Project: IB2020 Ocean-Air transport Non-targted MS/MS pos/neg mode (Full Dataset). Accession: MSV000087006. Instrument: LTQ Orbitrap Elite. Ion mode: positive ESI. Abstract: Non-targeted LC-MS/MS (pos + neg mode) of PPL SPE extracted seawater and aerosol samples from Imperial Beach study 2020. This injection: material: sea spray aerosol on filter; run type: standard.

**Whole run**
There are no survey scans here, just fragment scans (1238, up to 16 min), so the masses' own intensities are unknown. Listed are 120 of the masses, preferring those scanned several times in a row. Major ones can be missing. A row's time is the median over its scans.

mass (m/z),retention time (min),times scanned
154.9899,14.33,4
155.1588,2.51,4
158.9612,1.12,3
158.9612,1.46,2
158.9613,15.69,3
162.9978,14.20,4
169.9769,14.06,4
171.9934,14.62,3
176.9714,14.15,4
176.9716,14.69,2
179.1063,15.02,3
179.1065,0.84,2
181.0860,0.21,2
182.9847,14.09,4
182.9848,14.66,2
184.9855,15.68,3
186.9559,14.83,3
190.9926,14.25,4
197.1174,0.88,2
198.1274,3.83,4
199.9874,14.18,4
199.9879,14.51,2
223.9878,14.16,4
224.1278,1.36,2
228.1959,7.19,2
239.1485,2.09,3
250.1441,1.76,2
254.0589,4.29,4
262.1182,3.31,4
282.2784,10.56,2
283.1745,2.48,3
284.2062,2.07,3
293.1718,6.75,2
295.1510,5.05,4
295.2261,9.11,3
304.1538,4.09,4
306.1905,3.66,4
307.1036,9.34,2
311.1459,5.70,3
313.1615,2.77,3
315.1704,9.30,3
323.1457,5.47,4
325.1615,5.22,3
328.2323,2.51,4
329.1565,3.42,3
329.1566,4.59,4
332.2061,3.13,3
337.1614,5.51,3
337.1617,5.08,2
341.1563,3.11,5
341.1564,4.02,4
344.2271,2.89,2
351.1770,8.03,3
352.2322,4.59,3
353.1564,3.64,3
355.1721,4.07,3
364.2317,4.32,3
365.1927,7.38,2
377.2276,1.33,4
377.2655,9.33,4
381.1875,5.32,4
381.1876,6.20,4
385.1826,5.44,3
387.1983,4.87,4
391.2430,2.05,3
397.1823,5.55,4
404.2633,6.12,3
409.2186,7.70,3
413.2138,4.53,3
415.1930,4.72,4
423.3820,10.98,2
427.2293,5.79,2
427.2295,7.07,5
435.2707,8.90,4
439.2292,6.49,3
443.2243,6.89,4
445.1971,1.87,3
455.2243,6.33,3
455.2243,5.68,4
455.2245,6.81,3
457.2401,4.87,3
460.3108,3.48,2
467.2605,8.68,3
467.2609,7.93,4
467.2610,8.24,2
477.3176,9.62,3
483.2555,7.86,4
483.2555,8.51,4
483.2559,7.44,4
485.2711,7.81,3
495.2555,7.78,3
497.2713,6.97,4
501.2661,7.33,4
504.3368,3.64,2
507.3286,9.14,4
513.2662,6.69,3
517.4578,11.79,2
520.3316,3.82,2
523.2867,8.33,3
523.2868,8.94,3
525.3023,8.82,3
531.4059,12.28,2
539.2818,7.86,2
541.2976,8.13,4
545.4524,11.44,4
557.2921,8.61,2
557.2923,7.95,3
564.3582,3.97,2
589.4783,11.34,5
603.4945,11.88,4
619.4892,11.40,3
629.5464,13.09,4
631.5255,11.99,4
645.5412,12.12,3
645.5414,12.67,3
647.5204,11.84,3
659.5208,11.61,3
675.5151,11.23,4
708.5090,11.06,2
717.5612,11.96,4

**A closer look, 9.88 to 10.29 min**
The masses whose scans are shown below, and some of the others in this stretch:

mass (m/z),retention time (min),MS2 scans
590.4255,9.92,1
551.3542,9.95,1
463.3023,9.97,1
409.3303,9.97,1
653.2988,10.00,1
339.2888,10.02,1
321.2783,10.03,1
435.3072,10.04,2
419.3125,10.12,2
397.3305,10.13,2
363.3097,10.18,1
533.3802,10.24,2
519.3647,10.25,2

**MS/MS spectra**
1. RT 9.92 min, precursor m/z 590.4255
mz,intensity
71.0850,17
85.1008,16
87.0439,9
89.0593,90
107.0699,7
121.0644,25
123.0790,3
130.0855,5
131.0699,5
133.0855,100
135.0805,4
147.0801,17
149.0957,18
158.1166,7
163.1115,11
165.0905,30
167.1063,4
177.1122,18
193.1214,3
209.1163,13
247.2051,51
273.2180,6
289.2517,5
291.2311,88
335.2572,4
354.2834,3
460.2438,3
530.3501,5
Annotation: Tentatively CCCCCCCCCc1ccc(OCCOCCOCCOCCOCCOCCOCCOCCO)cc1 or a related isomer (C31H56O9, [M+NH4]+). (p = 0.52). Likely class: Phenol ethers.
Fragment ions:
291.2311 C19H31O2+
289.2517 C20H33O+
247.2051 C17H27O+
209.1163 C12H17O3+
165.0905 C10H13O2+
163.1115 C11H15O+
158.1166 C8H16NO2+
149.0957 C10H13O+
147.0801 C10H11O+
135.0805 C9H11O+
131.0699 C6H11O3+
121.0644 C8H9O+
107.0699 C4H11O3+
87.0439 C4H7O2+
85.1008 C6H13+
71.0850 C5H11+
Ranked candidates for C31H56O9 [M+NH4]+:
CCCCCCCCCc1ccc(OCCOCCOCCOCCOCCOCCOCCOCCO)cc1 (0.30)
CCCCCCC(C)(C)c1ccc(OCCOCCOCCOCCOCCOCCOCCOCCO)cc1 (0.20)
none of these (0.50)

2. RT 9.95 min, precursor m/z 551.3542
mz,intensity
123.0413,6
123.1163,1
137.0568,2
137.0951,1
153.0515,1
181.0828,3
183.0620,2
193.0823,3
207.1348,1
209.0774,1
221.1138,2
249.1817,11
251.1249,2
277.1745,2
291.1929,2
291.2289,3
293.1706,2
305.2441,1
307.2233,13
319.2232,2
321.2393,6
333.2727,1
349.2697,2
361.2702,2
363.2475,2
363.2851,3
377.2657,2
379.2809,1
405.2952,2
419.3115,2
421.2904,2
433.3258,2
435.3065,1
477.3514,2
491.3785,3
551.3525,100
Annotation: Best ion formula, uncertain: C29H52NaO8+. (p = 0.65).
Fragment ions:
551.3525 precursor
435.3065 C24H44NaO5+ (C5H8O3 lost)
433.3258 C25H46NaO4+ (C4H6O4 lost)
421.2904 C23H42NaO5+ (C6H10O3 lost)
419.3115 C24H44NaO4+ (C5H8O4 lost)
405.2952 C23H42NaO4+ (C6H10O4 lost)
379.2809 C21H40NaO4+ (C8H12O4 lost)
377.2657 C21H38NaO4+ (C8H14O4 lost)
363.2851 C21H40NaO3+ (C8H12O5 lost)
361.2702 C21H38NaO3+ (C8H14O5 lost)
349.2697 C20H38NaO3+
321.2393 C18H34NaO3+
319.2232 C18H32NaO3+
307.2233 C17H32NaO3+
305.2441 C18H34NaO2+
293.1706 C15H26NaO4+
291.2289 C17H32NaO2+
291.1929 C16H28NaO3+
251.1249 C12H20NaO4+
249.1817 C14H26NaO2+
221.1138 C11H18NaO3+
209.0774 C9H14NaO4+
207.1348 C11H20NaO2+
193.0823 C9H14NaO3+
183.0620 C7H12NaO4+
181.0828 C8H14NaO3+
153.0515 C6H10NaO3+
137.0951 C9H13O+
137.0568 C6H10NaO2+
123.1163 C9H15+

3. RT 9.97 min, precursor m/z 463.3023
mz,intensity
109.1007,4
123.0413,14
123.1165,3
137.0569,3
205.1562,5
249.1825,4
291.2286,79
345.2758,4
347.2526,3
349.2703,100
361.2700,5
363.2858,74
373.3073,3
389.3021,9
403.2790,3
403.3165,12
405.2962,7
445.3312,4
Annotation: Ranked ion formulas (unconfirmed): C25H44NaO6+ 0.10.

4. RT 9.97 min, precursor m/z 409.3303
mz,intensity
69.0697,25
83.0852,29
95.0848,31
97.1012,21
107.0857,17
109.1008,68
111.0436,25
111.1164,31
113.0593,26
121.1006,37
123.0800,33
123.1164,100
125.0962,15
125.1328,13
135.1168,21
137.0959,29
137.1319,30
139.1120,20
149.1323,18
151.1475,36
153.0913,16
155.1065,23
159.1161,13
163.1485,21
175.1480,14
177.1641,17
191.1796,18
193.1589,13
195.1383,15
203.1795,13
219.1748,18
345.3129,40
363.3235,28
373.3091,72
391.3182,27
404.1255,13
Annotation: C25H45O4+; most likely C25H44O4 as [M+H]+. No structure assigned. (p = 0.85).
Fragment ions:
391.3182 C25H43O3+ (H2O lost)
373.3091 C25H41O2+ (2 H2O lost)
363.3235 C24H43O2+ (CH2O2 lost)
345.3129 C24H41O+ (CH2O2 + H2O lost)
203.1795 C15H23+
193.1589 C13H21O+
191.1796 C14H23+
177.1641 C13H21+
175.1480 C13H19+
163.1485 C12H19+
159.1161 C12H15+
155.1065 C9H15O2+
153.0913 C9H13O2+
151.1475 C11H19+
149.1323 C11H17+
139.1120 C9H15O+
137.1319 C10H17+
137.0959 C9H13O+
135.1168 C10H15+
125.1328 C9H17+
125.0962 C8H13O+
123.1164 C9H15+
123.0800 C8H11O+
121.1006 C9H13+
113.0593 C6H9O2+
111.1164 C8H15+
111.0436 C6H7O2+
109.1008 C8H13+
107.0857 C8H11+
97.1012 C7H13+
95.0848 C7H11+
83.0852 C6H11+
69.0697 C5H9+

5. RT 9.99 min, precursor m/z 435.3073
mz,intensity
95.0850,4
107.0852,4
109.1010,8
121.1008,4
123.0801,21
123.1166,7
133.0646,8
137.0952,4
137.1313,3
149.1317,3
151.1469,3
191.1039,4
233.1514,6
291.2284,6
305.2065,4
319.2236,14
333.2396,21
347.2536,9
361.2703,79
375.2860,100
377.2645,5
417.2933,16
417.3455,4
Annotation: C24H44NaO5+; most likely C24H44O5 as [M+Na]+. No structure assigned. (p = 0.75).
Fragment ions:
377.2645 C21H38NaO4+ (C3H6O lost)
375.2860 C22H40NaO3+ (C2H4O2 lost)
361.2703 C21H38NaO3+ (C3H6O2 lost)
347.2536 C20H36NaO3+ (C4H8O2 lost)
333.2396 C19H34NaO3+ (C5H10O2 lost)
319.2236 C18H32NaO3+ (C6H12O2 lost)
291.2284 C17H32NaO2+ (C7H12O3 lost)
191.1039 C10H16NaO2+
133.0646 C9H9O+
123.1166 C9H15+
123.0801 C8H11O+
109.1010 C8H13+

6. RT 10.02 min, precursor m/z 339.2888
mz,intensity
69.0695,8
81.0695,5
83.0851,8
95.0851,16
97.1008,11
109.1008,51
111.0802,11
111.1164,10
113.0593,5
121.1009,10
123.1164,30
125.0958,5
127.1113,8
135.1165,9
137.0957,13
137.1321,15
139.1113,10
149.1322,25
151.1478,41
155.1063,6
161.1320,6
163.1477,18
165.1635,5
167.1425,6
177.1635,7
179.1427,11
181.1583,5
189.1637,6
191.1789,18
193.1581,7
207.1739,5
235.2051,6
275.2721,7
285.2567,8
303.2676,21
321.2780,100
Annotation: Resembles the [M+H]+ spectrum of FA 18:2 (m/z 281.2475); the precursor differs by +C3H6O. (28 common, 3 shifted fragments) Ion C21H39O3+, neutral C21H38O3. The link is tentative.
Fragment ions:
321.2780 C21H37O2+ (H2O lost)
303.2676 C21H35O+ (2 H2O lost)
207.1739 C14H23O+ (C7H16O2 lost)
193.1581 C13H21O+ (C8H18O2 lost)
181.1583 C12H21O+ (C9H18O2 lost)
179.1427 C12H19O+ (C9H20O2 lost)
167.1425 C11H19O+ (C10H20O2 lost)
165.1635 C12H21+ (C9H18O3 lost)
163.1477 C12H19+ (C9H20O3 lost)
161.1320 C12H17+
151.1478 C11H19+ (C10H20O3 lost)
149.1322 C11H17+ (C10H22O3 lost)
139.1113 C9H15O+
137.1321 C10H17+
137.0957 C9H13O+
135.1165 C10H15+
125.0958 C8H13O+
123.1164 C9H15+
121.1009 C9H13+
111.1164 C8H15+
111.0802 C7H11O+
109.1008 C8H13+
97.1008 C7H13+
95.0851 C7H11+
83.0851 C6H11+
81.0695 C6H9+

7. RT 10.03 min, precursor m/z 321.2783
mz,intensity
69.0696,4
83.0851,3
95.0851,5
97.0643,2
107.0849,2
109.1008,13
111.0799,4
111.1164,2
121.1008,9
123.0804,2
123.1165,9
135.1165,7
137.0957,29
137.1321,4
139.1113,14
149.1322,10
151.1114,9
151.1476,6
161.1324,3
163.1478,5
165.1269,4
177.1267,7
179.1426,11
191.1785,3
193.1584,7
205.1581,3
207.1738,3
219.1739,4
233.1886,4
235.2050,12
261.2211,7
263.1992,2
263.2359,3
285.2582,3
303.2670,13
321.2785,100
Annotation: Elutes with scan 6, and together they fit one molecule, C21H38O3, as [M+H]+ there and [M+H-H2O]+ here. The ion is then C21H37O2+.
Fragment ions:
321.2785 precursor
303.2670 C21H35O+ (H2O lost)
263.2359 C18H31O+ (C3H6O lost)
263.1992 C17H27O2+ (C4H10 lost)
261.2211 C18H29O+ (C3H8O lost)
235.2050 C16H27O+ (C5H10O lost)
233.1886 C16H25O+ (C5H12O lost)
219.1739 C15H23O+ (C6H14O lost)
207.1738 C14H23O+ (C7H14O lost)
205.1581 C14H21O+ (C7H16O lost)
193.1584 C13H21O+ (C8H16O lost)
191.1785 C14H23+ (C7H14O2 lost)
179.1426 C12H19O+ (C9H18O lost)
177.1267 C12H17O+ (C9H20O lost)
165.1269 C11H17O+ (C10H20O lost)
163.1478 C12H19+ (C9H18O2 lost)
161.1324 C12H17+ (C9H20O2 lost)
151.1476 C11H19+ (C10H18O2 lost)
151.1114 C10H15O+ (C11H22O lost)
149.1322 C11H17+ (C10H20O2 lost)
139.1113 C9H15O+ (C12H22O lost)
137.1321 C10H17+ (C11H20O2 lost)
137.0957 C9H13O+ (C12H24O lost)
135.1165 C10H15+ (C11H22O2 lost)
123.1165 C9H15+ (C12H22O2 lost)
123.0804 C8H11O+ (C13H26O lost)
121.1008 C9H13+
111.1164 C8H15+
111.0799 C7H11O+
109.1008 C8H13+
107.0849 C8H11+
97.0643 C6H9O+
95.0851 C7H11+
83.0851 C6H11+
69.0696 C5H9+

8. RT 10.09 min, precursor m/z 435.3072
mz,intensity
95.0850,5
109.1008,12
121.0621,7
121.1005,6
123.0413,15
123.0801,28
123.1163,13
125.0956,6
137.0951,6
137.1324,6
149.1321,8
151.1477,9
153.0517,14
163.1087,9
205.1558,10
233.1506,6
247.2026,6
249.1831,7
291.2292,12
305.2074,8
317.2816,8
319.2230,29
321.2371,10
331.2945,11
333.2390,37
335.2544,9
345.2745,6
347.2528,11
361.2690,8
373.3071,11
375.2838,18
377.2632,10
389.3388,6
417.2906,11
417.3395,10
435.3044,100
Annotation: C24H44NaO5+; most likely C24H44O5 as [M+Na]+. No structure assigned. (p = 0.83).
Fragment ions:
435.3044 precursor
373.3071 C23H42NaO2+ (CH2O3 lost)
361.2690 C21H38NaO3+ (C3H6O2 lost)
345.2745 C21H38NaO2+ (C3H6O3 lost)
335.2544 C19H36NaO3+ (C5H8O2 lost)
333.2390 C19H34NaO3+ (C5H10O2 lost)
319.2230 C18H32NaO3+ (C6H12O2 lost)
305.2074 C17H30NaO3+ (C7H14O2 lost)
291.2292 C17H32NaO2+ (C7H12O3 lost)
249.1831 C16H25O2+
247.2026 C15H28NaO+ (C9H16O4 lost)
233.1506 C13H22NaO2+
205.1558 C12H22NaO+
163.1087 C9H16NaO+
153.0517 C6H10NaO3+
151.1477 C11H19+
149.1321 C11H17+
137.1324 C10H17+
137.0951 C9H13O+
125.0956 C8H13O+
123.1163 C9H15+
123.0801 C8H11O+
121.1005 C9H13+
121.0621 C6H10NaO+
109.1008 C8H13+
95.0850 C7H11+

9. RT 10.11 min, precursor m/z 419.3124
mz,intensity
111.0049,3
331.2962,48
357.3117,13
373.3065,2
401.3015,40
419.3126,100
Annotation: C24H44NaO4+; most likely C24H44O4 as [M+Na]+. No structure assigned. (p = 0.98).
Fragment ions:
419.3126 precursor
401.3015 C24H42NaO3+ (H2O lost)
373.3065 C23H42NaO2+ (CH2O2 lost)
357.3117 C23H42NaO+ (CH2O3 lost)
331.2962 C21H40NaO+ (C3H4O3 lost)
111.0049 C3H4NaO3+

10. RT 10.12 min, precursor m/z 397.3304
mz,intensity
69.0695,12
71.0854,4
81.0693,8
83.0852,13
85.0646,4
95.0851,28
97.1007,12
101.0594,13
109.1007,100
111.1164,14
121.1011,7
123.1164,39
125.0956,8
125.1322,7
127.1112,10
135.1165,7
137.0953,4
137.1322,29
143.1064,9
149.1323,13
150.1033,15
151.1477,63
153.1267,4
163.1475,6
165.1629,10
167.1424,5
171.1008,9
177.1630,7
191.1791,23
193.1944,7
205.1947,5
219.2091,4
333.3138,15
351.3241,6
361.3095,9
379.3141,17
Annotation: Elutes with scan 9, and together they fit one molecule, C24H44O4, as [M+Na]+ there and [M+H]+ here. That would make the ion C24H45O4+.
Fragment ions:
361.3095 C24H41O2+ (2 H2O lost)
351.3241 C23H43O2+ (CH2O2 lost)
333.3138 C23H41O+ (CH2O2 + H2O lost)
219.2091 C16H27+ (C8H18O4 lost)
205.1947 C15H25+ (C9H20O4 lost)
193.1944 C14H25+
191.1791 C14H23+
177.1630 C13H21+
171.1008 C9H15O3+
167.1424 C11H19O+
165.1629 C12H21+
163.1475 C12H19+
151.1477 C11H19+
150.1033 C10H14O+•
149.1323 C11H17+
143.1064 C8H15O2+
137.1322 C10H17+
135.1165 C10H15+
127.1112 C8H15O+
125.1322 C9H17+
125.0956 C8H13O+
123.1164 C9H15+
121.1011 C9H13+
111.1164 C8H15+
109.1007 C8H13+
101.0594 C5H9O2+
97.1007 C7H13+
95.0851 C7H11+
83.0852 C6H11+
81.0693 C6H9+
71.0854 C5H11+
69.0695 C5H9+

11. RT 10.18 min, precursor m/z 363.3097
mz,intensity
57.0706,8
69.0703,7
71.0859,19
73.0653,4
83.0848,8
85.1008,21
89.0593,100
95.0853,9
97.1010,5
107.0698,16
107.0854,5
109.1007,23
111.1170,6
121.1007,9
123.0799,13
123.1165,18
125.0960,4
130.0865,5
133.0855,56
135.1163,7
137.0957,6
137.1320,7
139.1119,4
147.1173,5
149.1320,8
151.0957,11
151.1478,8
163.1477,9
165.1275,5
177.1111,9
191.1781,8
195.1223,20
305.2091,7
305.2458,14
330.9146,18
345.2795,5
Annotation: [M+H]+ of C20H42O5; probably 3,6,9,12-Tetraoxatetracosan-1-ol, CCCCCCCCCCCCOCCOCCOCCOCCO or a near isomer. (p = 0.85). Likely class: Organooxygen compounds.
Fragment ions:
195.1223 C8H19O5+ (C12H24 lost)
191.1781 C14H23+
165.1275 C11H17O+
163.1477 C12H19+
151.1478 C11H19+
151.0957 C6H15O4+
149.1320 C11H17+
139.1119 C9H15O+
137.1320 C10H17+
137.0957 C9H13O+
135.1163 C10H15+
125.0960 C8H13O+
123.1165 C9H15+
123.0799 C8H11O+
121.1007 C9H13+
111.1170 C8H15+
109.1007 C8H13+
107.0854 C8H11+
107.0698 C4H11O3+
97.1010 C7H13+
95.0853 C7H11+
85.1008 C6H13+
83.0848 C6H11+
71.0859 C5H11+
69.0703 C5H9+
57.0706 C4H9+
Ranked candidates for C20H42O5 [M+H]+:
3,6,9,12-Tetraoxatetracosan-1-ol, CCCCCCCCCCCCOCCOCCOCCOCCO (0.30)
2-[2-[2-[2-(3-methylundecoxy)ethoxy]ethoxy]ethoxy]ethanol, CCCCCCCCC(C)CCOCCOCCOCCOCCO (0.04)
none of these (0.66)

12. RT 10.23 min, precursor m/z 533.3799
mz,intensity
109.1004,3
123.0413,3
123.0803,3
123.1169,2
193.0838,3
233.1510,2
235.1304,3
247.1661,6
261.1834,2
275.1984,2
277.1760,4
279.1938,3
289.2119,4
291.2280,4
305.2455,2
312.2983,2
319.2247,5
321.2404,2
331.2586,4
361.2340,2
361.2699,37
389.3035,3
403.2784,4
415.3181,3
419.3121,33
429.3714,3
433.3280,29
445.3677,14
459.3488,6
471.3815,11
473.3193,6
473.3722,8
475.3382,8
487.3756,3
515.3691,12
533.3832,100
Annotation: Neutral losses: H2O to 515.3691. Low-mass fragments fit 123.1169 C9H15+, 123.0803 C8H11O+, 109.1004 C8H13+. Ranked ion formulas (unconfirmed): C30H54NaO6+ 0.31.

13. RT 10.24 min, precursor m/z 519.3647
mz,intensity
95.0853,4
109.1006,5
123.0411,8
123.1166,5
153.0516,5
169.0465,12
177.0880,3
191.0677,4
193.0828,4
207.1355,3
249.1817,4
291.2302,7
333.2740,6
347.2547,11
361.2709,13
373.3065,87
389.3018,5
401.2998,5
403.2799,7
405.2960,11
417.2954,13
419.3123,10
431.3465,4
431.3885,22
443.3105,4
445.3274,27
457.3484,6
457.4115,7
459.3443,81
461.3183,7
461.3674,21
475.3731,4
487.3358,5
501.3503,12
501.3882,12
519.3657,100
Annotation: Best ion formula, uncertain: C29H52NaO6+. (p = 0.65).
Fragment ions:
519.3657 precursor
475.3731 C28H52NaO4+ (CO2 lost)
445.3274 C26H46NaO4+ (C3H6O2 lost)
443.3105 C26H44NaO4+ (C3H8O2 lost)
419.3123 C24H44NaO4+ (C5H8O2 lost)
417.2954 C24H42NaO4+ (C5H10O2 lost)
405.2960 C23H42NaO4+ (C6H10O2 lost)
403.2799 C23H40NaO4+ (C6H12O2 lost)
401.2998 C24H42NaO3+ (C5H10O3 lost)
389.3018 C23H42NaO3+ (C6H10O3 lost)
373.3065 C23H42NaO2+ (C6H10O4 lost)
361.2709 C21H38NaO3+ (C8H14O3 lost)
347.2547 C20H36NaO3+ (C9H16O3 lost)
291.2302 C19H31O2+
249.1817 C14H26NaO2+
193.0828 C9H14NaO3+
191.0677 C9H12NaO3+
169.0465 C6H10NaO4+
153.0516 C6H10NaO3+
123.1166 C9H15+
109.1006 C8H13+
95.0853 C7H11+

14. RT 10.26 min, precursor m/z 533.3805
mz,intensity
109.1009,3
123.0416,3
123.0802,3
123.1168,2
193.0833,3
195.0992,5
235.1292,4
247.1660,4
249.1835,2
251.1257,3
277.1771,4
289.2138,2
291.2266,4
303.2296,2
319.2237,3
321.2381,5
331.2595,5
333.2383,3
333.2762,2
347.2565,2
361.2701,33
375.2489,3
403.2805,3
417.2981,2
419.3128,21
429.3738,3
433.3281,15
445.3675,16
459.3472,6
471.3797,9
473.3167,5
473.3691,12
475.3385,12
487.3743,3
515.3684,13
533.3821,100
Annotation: C30H54NaO6+; most likely C30H54O6 as [M+Na]+. No structure assigned. (p = 0.81).
Fragment ions:
533.3821 precursor
515.3684 C30H52NaO5+ (H2O lost)
487.3743 C29H52NaO4+ (CH2O2 lost)
471.3797 C29H52NaO3+ (CH2O3 lost)
445.3675 C29H49O3+
433.3281 C25H46NaO4+ (C5H8O2 lost)
403.2805 C23H40NaO4+ (C7H14O2 lost)
375.2489 C21H36NaO4+ (C9H18O2 lost)
361.2701 C21H38NaO3+ (C9H16O3 lost)
347.2565 C22H35O3+
333.2762 C20H38NaO2+
333.2383 C19H34NaO3+
331.2595 C20H36NaO2+
321.2381 C18H34NaO3+
319.2237 C18H32NaO3+
277.1771 C15H26NaO3+
249.1835 C16H25O2+
247.1660 C14H24NaO2+
235.1292 C12H20NaO3+
195.0992 C9H16NaO3+
193.0833 C9H14NaO3+
123.1168 C9H15+
123.0802 C8H11O+
109.1009 C8H13+

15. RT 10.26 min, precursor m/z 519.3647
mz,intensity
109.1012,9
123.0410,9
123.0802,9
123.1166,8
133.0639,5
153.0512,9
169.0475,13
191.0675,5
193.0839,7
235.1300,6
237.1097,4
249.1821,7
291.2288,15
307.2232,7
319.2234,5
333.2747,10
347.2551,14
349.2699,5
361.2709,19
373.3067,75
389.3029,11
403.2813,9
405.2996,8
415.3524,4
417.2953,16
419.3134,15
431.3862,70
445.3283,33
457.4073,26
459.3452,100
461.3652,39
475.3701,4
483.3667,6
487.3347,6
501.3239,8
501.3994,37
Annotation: Best ion formula, uncertain: C29H52NaO6+. (p = 0.65).
Fragment ions:
483.3667 C28H51O6+ (CHNa lost)
459.3452 C29H47O4+
419.3134 C26H43O4+
417.2953 C24H42NaO4+ (C5H10O2 lost)
415.3524 C26H48NaO2+ (C3H4O4 lost)
405.2996 C25H41O4+
403.2813 C23H40NaO4+ (C6H12O2 lost)
389.3029 C25H41O3+
373.3067 C23H42NaO2+ (C6H10O4 lost)
361.2709 C21H38NaO3+ (C8H14O3 lost)
349.2699 C20H38NaO3+ (C9H14O3 lost)
347.2551 C20H36NaO3+ (C9H16O3 lost)
333.2747 C20H38NaO2+ (C9H14O4 lost)
319.2234 C18H32NaO3+
307.2232 C17H32NaO3+
291.2288 C17H32NaO2+
249.1821 C14H26NaO2+
237.1097 C11H18NaO4+
235.1300 C12H20NaO3+
191.0675 C9H12NaO3+
169.0475 C6H10NaO4+
153.0512 C6H10NaO3+
133.0639 C9H9O+
123.1166 C9H15+
123.0802 C8H11O+
109.1012 C8H13+

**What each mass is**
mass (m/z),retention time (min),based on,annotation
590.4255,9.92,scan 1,"tentatively CCCCCCCCCc1ccc(OCCOCCOCCOCCOCCOCCOCCOCCO)cc1 or an isomer, C31H56O9 [M+NH4]+, usually a lab contaminant"
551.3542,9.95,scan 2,tentatively C29H52NaO8+
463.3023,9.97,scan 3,no label
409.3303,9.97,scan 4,probably C25H44O4 [M+H]+
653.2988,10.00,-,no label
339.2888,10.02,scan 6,probably C21H38O3 [M+H]+
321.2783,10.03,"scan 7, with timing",probably [M+H-H2O]+ of the molecule that gives 339.2888 (C21H38O3)
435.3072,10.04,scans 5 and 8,probably C24H44O5 [M+Na]+
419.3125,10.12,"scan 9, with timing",probably [M+Na]+ of the molecule that gives 397.3305 (C24H44O4)
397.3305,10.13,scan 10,probably C24H44O4 [M+H]+
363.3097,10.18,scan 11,"likely 3,6,9,12-Tetraoxatetracosan-1-ol or an isomer, C20H42O5 [M+H]+, usually a lab contaminant"
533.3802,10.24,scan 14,probably C30H54O6 [M+Na]+
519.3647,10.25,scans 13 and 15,tentatively C29H52NaO6+

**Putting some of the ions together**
- At 10.02 min, 2 masses probably come from one molecule, C21H38O3: 339.2888 [M+H]+ and 321.2783 [M+H-H2O]+.
- At 10.13 min, 2 masses probably come from one molecule, C24H44O4: 397.3305 [M+H]+ and 419.3125 [M+Na]+.